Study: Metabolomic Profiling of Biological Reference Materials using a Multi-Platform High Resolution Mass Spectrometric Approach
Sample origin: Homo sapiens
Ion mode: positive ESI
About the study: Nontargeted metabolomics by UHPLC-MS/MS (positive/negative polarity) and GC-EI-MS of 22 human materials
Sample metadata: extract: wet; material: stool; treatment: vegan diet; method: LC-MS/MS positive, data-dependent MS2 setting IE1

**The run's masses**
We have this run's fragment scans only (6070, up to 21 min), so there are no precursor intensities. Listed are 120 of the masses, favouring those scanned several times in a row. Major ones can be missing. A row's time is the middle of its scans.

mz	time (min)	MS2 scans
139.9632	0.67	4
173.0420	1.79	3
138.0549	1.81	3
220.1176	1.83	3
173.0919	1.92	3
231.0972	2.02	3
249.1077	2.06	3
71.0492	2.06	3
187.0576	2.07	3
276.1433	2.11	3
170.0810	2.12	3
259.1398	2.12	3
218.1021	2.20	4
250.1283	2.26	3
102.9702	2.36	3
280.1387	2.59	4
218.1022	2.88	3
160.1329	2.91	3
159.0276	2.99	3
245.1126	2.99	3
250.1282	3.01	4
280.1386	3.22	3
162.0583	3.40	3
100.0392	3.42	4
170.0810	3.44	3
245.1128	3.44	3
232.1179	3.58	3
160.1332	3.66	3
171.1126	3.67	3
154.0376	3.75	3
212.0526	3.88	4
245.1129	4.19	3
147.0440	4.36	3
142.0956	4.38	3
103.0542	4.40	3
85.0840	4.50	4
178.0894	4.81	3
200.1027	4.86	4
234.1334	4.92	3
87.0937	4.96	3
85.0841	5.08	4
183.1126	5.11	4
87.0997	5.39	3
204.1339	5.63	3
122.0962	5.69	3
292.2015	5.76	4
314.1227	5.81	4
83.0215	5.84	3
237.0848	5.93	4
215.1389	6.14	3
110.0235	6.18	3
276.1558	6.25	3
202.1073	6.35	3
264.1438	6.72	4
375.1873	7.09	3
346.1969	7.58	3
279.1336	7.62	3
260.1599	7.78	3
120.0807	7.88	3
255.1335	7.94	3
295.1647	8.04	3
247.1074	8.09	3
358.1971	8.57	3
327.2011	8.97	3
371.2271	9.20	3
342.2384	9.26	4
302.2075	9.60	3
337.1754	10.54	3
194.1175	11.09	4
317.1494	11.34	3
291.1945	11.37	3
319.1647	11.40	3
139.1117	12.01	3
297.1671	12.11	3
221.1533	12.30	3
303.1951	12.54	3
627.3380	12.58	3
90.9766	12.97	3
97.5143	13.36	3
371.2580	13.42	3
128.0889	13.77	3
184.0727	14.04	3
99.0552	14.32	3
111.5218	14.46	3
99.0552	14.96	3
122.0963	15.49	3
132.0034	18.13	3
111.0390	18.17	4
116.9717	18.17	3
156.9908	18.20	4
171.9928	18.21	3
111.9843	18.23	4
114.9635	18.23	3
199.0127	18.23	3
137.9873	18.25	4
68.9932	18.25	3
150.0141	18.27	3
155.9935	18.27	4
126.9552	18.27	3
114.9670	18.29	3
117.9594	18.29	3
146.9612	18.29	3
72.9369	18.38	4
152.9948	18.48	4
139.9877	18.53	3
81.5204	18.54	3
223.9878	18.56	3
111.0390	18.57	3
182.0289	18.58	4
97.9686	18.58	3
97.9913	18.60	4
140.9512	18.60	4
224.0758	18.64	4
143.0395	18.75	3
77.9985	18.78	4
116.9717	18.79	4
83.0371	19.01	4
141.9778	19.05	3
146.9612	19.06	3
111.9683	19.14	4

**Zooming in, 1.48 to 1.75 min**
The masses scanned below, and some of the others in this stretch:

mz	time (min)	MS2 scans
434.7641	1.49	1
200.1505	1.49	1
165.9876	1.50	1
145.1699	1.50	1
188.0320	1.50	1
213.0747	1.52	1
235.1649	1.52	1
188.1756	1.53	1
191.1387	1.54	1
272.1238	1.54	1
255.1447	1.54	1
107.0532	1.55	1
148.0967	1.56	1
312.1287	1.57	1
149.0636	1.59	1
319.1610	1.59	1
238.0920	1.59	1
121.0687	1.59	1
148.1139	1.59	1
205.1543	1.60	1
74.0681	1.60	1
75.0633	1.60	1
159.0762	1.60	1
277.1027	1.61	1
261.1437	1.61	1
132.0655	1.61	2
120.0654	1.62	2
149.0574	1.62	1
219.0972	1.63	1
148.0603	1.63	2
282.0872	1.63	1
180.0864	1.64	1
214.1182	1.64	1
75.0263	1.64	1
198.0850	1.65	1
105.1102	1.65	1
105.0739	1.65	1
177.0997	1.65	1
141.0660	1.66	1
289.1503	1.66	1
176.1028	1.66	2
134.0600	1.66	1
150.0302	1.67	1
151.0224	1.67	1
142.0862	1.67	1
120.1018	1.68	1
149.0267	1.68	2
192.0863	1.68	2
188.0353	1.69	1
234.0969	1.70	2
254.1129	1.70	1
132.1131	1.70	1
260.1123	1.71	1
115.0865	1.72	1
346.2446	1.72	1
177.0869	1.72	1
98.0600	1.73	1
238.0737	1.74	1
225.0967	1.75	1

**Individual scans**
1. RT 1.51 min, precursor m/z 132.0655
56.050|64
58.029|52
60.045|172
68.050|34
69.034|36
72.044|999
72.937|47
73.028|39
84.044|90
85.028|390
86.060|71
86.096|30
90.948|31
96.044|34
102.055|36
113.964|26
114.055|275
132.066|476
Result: The ion is C5H10NO3+. Estimated probability 1.00.
Assigned peaks: 132.066 C5H10NO3+ precursor | 114.055 C5H8NO2+ | 86.060 C4H8NO+ | 85.028 C4H5O2+ | 84.044 C4H6NO+ | 72.044 C3H6NO+ | 60.045 C2H6NO+ | 58.029 C2H4NO+ | 56.050 C3H6N+

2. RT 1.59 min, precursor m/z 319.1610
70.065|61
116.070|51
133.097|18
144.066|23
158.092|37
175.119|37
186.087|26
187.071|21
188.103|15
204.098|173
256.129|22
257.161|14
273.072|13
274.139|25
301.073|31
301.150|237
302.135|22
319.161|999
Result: C12H23N4O6+; most likely C12H22N4O6 as [M+H]+. No structure assigned. Estimated probability 0.85.
Assigned peaks: 319.161 C12H23N4O6+ precursor | 302.135 C12H20N3O6+ | 301.150 C12H21N4O5+ | 274.139 C11H20N3O5+ | 257.161 C11H21N4O3+ | 256.129 C11H18N3O4+ | 204.098 C7H14N3O4+ | 188.103 C7H14N3O3+ | 187.071 C7H11N2O4+ | 186.087 C7H12N3O3+ | 175.119 C6H15N4O2+ | 158.092 C6H12N3O2+ | 144.066 C6H10NO3+ | 133.097 C5H13N2O2+ | 116.070 C5H10NO2+ | 70.065 C4H8N+
Structure candidates for C12H22N4O6 [M+H]+, most likely first: Imidazolone A, NC(CCCN=C1NC(=O)C(CC(O)C(O)CO)N1)C(=O)O, p=0.32 | NC1=NC(CC(O)C(O)CO)C(=O)N1CCCC(N)C(=O)O, p=0.09 | N=C1NC(=O)C(CC(O)C(O)CO)N1CCCC(N)C(=O)O, p=0.07 | CC1(O)NC(=NCCCC(N)C(=O)O)NC(C)(C(=O)O)C1O, p=0.04 | none of these, p=0.48

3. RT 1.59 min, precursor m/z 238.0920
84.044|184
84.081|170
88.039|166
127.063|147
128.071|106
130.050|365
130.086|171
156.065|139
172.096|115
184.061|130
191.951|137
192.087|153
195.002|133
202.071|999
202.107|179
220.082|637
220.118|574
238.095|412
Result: C8H16NO7+; most likely C8H15NO7 as [M+H]+. No structure assigned. Estimated probability 0.92.
Assigned peaks: 238.095 C8H16NO7+ precursor | 220.082 C8H14NO6+ | 202.071 C8H12NO5+ | 192.087 C7H14NO5+ | 184.061 C8H10NO4+ | 156.065 C7H10NO3+ | 130.086 C6H12NO2+ | 130.050 C5H8NO3+ | 128.071 C6H10NO2+ | 88.039 C3H6NO2+ | 84.081 C5H10N+ | 84.044 C4H6NO+

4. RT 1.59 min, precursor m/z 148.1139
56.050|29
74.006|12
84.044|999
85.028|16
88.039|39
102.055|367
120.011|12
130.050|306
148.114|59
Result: No confident match or formula.

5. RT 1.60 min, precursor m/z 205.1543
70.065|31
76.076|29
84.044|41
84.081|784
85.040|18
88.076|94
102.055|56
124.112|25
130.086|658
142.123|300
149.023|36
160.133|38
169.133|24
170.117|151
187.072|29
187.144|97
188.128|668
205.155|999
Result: C9H21N2O3+; most likely C9H20N2O3 as [M+H]+. No structure assigned. Estimated probability 0.95. Likely class: Carboxylic acids and derivatives.
Assigned peaks: 205.155 C9H21N2O3+ precursor | 188.128 C9H18NO3+ | 187.144 C9H19N2O2+ | 170.117 C9H16NO2+ | 160.133 C8H18NO2+ | 142.123 C8H16NO+ | 130.086 C6H12NO2+ | 102.055 C4H8NO2+ | 88.076 C4H10NO+ | 84.081 C5H10N+ | 84.044 C4H6NO+

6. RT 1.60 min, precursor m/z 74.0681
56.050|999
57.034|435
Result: Ion formula probably C4H9O+. The selected precursor is its M+1 isotope peak.

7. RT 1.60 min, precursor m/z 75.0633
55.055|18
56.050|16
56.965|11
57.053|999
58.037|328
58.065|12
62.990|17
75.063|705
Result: The ion is C3H8NO+. The selected precursor is its M+1 isotope peak.

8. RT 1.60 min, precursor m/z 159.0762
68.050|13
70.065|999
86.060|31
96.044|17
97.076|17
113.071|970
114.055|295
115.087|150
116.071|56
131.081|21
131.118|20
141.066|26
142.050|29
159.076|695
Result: The ion is C6H11N2O3+. Estimated probability 1.00.
Assigned peaks: 159.076 C6H11N2O3+ precursor | 116.071 C5H10NO2+ | 115.087 C5H11N2O+ | 114.055 C5H8NO2+ | 113.071 C5H9N2O+ | 70.065 C4H8N+

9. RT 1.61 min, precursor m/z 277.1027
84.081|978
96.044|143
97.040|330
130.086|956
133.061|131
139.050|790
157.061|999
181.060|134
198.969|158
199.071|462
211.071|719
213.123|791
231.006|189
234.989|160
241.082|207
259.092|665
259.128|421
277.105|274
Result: Ion formula probably C10H17N2O7+. Estimated probability 0.83.
Assigned peaks: 277.105 C10H17N2O7+ precursor | 259.092 C10H15N2O6+ | 241.082 C10H13N2O5+ | 211.071 C9H11N2O4+ | 199.071 C8H11N2O4+ | 181.060 C8H9N2O3+ | 157.061 C6H9N2O3+ | 139.050 C6H7N2O2+ | 133.061 C4H9N2O3+ | 130.086 C6H12NO2+ | 97.040 C4H5N2O+ | 96.044 C5H6NO+ | 84.081 C5H10N+

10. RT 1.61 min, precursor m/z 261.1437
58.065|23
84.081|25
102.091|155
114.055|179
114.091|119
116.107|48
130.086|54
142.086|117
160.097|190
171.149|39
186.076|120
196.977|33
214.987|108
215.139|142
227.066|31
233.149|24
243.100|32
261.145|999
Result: C11H21N2O5+; most likely C11H20N2O5 as [M+H]+. No structure assigned. Estimated probability 0.93.
Assigned peaks: 261.145 C11H21N2O5+ precursor | 233.149 C10H21N2O4+ | 215.139 C10H19N2O3+ | 186.076 C8H12NO4+ | 171.149 C9H19N2O+ | 160.097 C7H14NO3+ | 142.086 C7H12NO2+ | 130.086 C6H12NO2+ | 116.107 C6H14NO+ | 114.091 C6H12NO+ | 114.055 C5H8NO2+ | 102.091 C5H12NO+ | 84.081 C5H10N+ | 58.065 C3H8N+
Structure candidates for C11H20N2O5 [M+H]+, most likely first: O=C(O)C(CCN1CCC1C(=O)O)NCCCO (in silico), p=0.16 | none of these, p=0.84

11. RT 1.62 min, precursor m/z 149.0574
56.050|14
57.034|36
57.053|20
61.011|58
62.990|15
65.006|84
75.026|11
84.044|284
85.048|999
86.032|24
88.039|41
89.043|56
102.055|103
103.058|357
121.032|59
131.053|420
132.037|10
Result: Fragments with one fitting formula: 102.055 C4H8NO2+, 84.044 C4H6NO+. Possible markers: 84.044 (glutamate or glutamine fragment).

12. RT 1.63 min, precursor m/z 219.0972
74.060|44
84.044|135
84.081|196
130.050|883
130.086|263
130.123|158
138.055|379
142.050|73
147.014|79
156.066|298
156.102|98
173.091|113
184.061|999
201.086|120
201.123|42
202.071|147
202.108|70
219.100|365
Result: C8H15N2O5+; most likely C8H14N2O5 as [M+H]+. No structure assigned. Estimated probability 0.95. Likely class: Carboxylic acids and derivatives.
Assigned peaks: 202.071 C8H12NO5+ | 201.086 C8H13N2O4+ | 184.061 C8H10NO4+ | 173.091 C7H13N2O3+ | 156.066 C7H10NO3+ | 142.050 C6H8NO3+ | 138.055 C7H8NO2+ | 130.086 C6H12NO2+ | 130.050 C5H8NO3+ | 84.081 C5H10N+ | 84.044 C4H6NO+ | 74.060 C3H8NO+

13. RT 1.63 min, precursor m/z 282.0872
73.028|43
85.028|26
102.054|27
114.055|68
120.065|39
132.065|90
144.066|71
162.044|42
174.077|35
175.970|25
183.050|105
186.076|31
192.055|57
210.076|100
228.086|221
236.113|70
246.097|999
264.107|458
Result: Fragments with one fitting formula: 144.066 C6H10NO3+, 114.055 C5H8NO2+.

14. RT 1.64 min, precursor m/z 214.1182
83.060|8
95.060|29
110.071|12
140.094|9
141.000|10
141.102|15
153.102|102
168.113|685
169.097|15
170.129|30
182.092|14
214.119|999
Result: C9H16N3O3+; most likely C9H15N3O3 as [M+H]+. No structure assigned. Estimated probability 0.96.
Assigned peaks: 214.119 C9H16N3O3+ precursor | 170.129 C8H16N3O+ | 168.113 C8H14N3O+ | 153.102 C8H13N2O+ | 95.060 C5H7N2+
Structure candidates for C9H15N3O3 [M+H]+, most likely first: 2-amino-3-[1-(2-hydroxypropyl)imidazol-4-yl]propanoic acid, CC(O)Cn1cnc(CC(N)C(=O)O)c1, p=0.14 | 2-amino-3-[3-(2-hydroxypropyl)imidazol-4-yl]propanoic acid, CC(O)Cn1cncc1CC(N)C(=O)O, p=0.04 | none of these, p=0.82

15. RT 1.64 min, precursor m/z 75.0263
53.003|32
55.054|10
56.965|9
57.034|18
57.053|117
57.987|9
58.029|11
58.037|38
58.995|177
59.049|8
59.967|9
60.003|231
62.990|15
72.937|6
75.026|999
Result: The ion is C3H7S+. Possibly formed in the source. Estimated probability 0.96.
Assigned peaks: 75.026 C3H7S+ precursor | 58.995 C2H3S+

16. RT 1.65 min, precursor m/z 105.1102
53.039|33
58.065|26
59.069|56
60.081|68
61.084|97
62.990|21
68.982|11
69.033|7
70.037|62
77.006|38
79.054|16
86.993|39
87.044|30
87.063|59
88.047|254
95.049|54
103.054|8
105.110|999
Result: The ion is C5H14NO+. The selected precursor is its M+1 isotope peak.

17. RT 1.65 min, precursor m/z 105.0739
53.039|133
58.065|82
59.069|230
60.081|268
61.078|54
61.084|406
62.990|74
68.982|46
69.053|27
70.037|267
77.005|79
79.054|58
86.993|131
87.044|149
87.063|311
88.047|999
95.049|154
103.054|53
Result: The ion is C4H10NO2+. The selected precursor is its M+1 isotope peak.

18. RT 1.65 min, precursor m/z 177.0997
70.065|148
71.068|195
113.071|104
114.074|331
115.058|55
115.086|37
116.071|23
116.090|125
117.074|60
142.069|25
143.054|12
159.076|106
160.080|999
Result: The ion is C8H14N2NaO+. Another ion of the same compound would help confirm this. Much of the strong signal is not assigned to this ion.

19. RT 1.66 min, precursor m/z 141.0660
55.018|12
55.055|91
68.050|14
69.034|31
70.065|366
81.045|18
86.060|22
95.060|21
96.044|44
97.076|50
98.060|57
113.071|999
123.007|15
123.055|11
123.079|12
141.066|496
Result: The ion is C6H9N2O2+. Estimated probability 1.00.
Assigned peaks: 141.066 C6H9N2O2+ precursor | 113.071 C5H9N2O+ | 98.060 C5H8NO+ | 97.076 C5H9N2+ | 96.044 C5H6NO+ | 70.065 C4H8N+ | 55.055 C4H7+

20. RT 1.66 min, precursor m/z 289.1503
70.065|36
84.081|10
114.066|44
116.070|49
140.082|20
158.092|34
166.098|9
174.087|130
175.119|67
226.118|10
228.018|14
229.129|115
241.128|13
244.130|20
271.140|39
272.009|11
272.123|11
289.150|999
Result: C11H21N4O5+; most likely C11H20N4O5 as [M+H]+. No structure assigned. This scan alone may not settle the call. Estimated probability 0.81.
Assigned peaks: 289.150 C11H21N4O5+ precursor | 272.123 C11H18N3O5+ | 271.140 C11H19N4O4+ | 244.130 C10H18N3O4+ | 229.129 C9H17N4O3+ | 226.118 C10H16N3O3+ | 175.119 C6H15N4O2+ | 174.087 C6H12N3O3+ | 166.098 C8H12N3O+ | 158.092 C6H12N3O2+ | 140.082 C6H10N3O+ | 116.070 C5H10NO2+ | 114.066 C4H8N3O+ | 84.081 C5H10N+ | 70.065 C4H8N+
Structure candidates for C11H20N4O5 [M+H]+, most likely first: NC(CCCN=C1NC(=O)C(CC(O)CO)N1)C(=O)O, p=0.39 | CC1(C(O)CO)NC(=NCCCC(N)C(=O)O)NC1=O, p=0.05 | none of these, p=0.56

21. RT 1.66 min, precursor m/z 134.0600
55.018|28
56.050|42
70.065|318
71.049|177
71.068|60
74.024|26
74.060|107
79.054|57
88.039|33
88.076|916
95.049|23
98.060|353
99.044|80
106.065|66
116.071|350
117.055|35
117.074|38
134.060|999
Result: Ion formula probably C8H8NO+.

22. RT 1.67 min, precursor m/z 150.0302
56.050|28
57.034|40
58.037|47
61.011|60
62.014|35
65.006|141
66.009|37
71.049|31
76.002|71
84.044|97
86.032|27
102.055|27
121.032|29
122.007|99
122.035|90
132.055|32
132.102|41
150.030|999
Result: The ion is C5H9O3S+. The selected precursor is its M+1 isotope peak.

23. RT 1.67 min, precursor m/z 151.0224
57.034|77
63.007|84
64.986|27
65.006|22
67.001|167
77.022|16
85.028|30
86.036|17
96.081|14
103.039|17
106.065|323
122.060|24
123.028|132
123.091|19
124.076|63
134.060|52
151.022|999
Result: Precursor loses CO to 123.028. Fragments with one fitting formula: 103.039 C4H7O3+, 85.028 C4H5O2+.

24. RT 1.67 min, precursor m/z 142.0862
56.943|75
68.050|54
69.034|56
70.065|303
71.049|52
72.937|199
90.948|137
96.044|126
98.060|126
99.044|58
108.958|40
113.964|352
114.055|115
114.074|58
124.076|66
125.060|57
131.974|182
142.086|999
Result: The ion is C7H12NO2+. Estimated probability 0.96.
Assigned peaks: 142.086 C7H12NO2+ precursor | 125.060 C7H9O2+ | 124.076 C7H10NO+ | 114.055 C5H8NO2+ | 99.044 C5H7O2+ | 98.060 C5H8NO+ | 96.044 C5H6NO+ | 71.049 C4H7O+ | 70.065 C4H8N+ | 69.034 C4H5O+ | 68.050 C4H6N+
Structure candidates, most likely first: Icofungipen, C=C1CC(N)C(C(=O)O)C1 as [M+H]+, p=0.11 | 8-azabicyclo[3.2.1]octane-1,2,7-triol, OC1CCC2CC(O)C1(O)N2 as [M+H-H2O]+, p=0.09 | none of these, p=0.80

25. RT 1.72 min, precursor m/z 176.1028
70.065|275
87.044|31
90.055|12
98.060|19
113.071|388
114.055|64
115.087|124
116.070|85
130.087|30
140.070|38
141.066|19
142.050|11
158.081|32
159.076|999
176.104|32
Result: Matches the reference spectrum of Citrulline. Formula C6H13N3O3, ion [M+H]+, structure NC(=O)NCCCC(N)C(=O)O.
Assigned peaks: 176.104 C6H14N3O3+ precursor | 159.076 C6H11N2O3+ | 141.066 C6H9N2O2+ | 116.070 C5H10NO2+ (*CCCC(N)C(=O)O) | 115.087 C5H11N2O+ | 114.055 C5H8NO2+ | 113.071 C5H9N2O+ | 70.065 C4H8N+

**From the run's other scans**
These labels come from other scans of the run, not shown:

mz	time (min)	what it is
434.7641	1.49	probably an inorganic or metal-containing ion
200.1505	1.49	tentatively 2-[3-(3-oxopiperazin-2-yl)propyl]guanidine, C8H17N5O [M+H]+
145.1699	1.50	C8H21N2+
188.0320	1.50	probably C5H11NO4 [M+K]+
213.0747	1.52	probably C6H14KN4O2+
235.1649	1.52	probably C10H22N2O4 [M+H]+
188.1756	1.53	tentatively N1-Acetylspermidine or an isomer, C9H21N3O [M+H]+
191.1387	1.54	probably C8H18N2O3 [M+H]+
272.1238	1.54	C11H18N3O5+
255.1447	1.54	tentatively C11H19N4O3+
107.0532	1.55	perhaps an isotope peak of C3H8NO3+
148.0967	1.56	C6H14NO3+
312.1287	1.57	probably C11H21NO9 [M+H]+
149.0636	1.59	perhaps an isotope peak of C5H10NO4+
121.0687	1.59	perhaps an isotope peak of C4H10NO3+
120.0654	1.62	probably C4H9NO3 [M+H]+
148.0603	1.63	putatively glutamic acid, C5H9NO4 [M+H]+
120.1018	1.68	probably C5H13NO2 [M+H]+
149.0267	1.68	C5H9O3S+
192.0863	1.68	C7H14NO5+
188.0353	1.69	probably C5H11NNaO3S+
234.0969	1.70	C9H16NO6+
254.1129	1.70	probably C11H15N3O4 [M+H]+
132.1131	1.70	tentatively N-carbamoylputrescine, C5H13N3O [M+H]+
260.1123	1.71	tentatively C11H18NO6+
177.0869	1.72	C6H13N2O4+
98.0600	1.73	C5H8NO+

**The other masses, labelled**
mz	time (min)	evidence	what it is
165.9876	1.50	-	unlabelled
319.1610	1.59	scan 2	probably C12H22N4O6 [M+H]+
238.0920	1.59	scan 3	probably C8H15NO7 [M+H]+
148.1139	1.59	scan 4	unlabelled
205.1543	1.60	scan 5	probably C9H20N2O3 [M+H]+
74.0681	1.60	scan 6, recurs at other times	perhaps an isotope peak of C4H9O+ (perhaps background, or a peak's tail)
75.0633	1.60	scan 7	perhaps an isotope peak of C3H8NO+
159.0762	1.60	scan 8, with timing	probably [M+H-NH3]+ of the molecule that gives 176.1028 (putatively Citrulline)
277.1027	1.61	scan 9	tentatively C10H17N2O7+
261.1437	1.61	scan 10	probably C11H20N2O5 [M+H]+
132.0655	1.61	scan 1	C5H10NO3+
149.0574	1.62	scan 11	unlabelled
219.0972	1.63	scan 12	probably C8H14N2O5 [M+H]+
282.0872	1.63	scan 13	unlabelled
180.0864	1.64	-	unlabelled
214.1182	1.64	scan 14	probably C9H15N3O3 [M+H]+
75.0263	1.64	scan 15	probably C3H7S+
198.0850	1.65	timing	probably [M+Na]+ of the molecule that gives 176.1028 (putatively Citrulline)
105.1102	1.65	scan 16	perhaps an isotope peak of C5H14NO+
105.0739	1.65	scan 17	perhaps an isotope peak of C4H10NO2+
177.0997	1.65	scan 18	probably C8H14N2NaO+ (the spectrum may be mixed)
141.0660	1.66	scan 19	C6H9N2O2+
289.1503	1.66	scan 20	probably C11H20N4O5 [M+H]+
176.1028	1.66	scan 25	putatively Citrulline, C6H13N3O3 [M+H]+
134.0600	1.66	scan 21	tentatively C8H8NO+
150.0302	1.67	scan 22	perhaps an isotope peak of C5H9O3S+
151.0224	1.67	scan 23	unlabelled
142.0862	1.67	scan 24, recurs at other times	C7H12NO2+ (perhaps background, or a peak's tail)
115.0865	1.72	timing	probably [M+H-NH3]+ of the molecule that gives 132.1131 (tentatively N-carbamoylputrescine)
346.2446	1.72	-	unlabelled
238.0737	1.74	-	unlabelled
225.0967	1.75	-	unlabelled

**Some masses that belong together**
- At 1.66 min, 3 masses probably come from one molecule, putatively Citrulline (C6H13N3O3): 176.1028 [M+H]+, 198.0850 [M+Na]+ and 159.0762 [M+H-NH3]+.
- At 1.70 min, 2 masses probably come from one molecule, tentatively N-carbamoylputrescine (C5H13N3O): 132.1131 [M+H]+ and 115.0865 [M+H-NH3]+.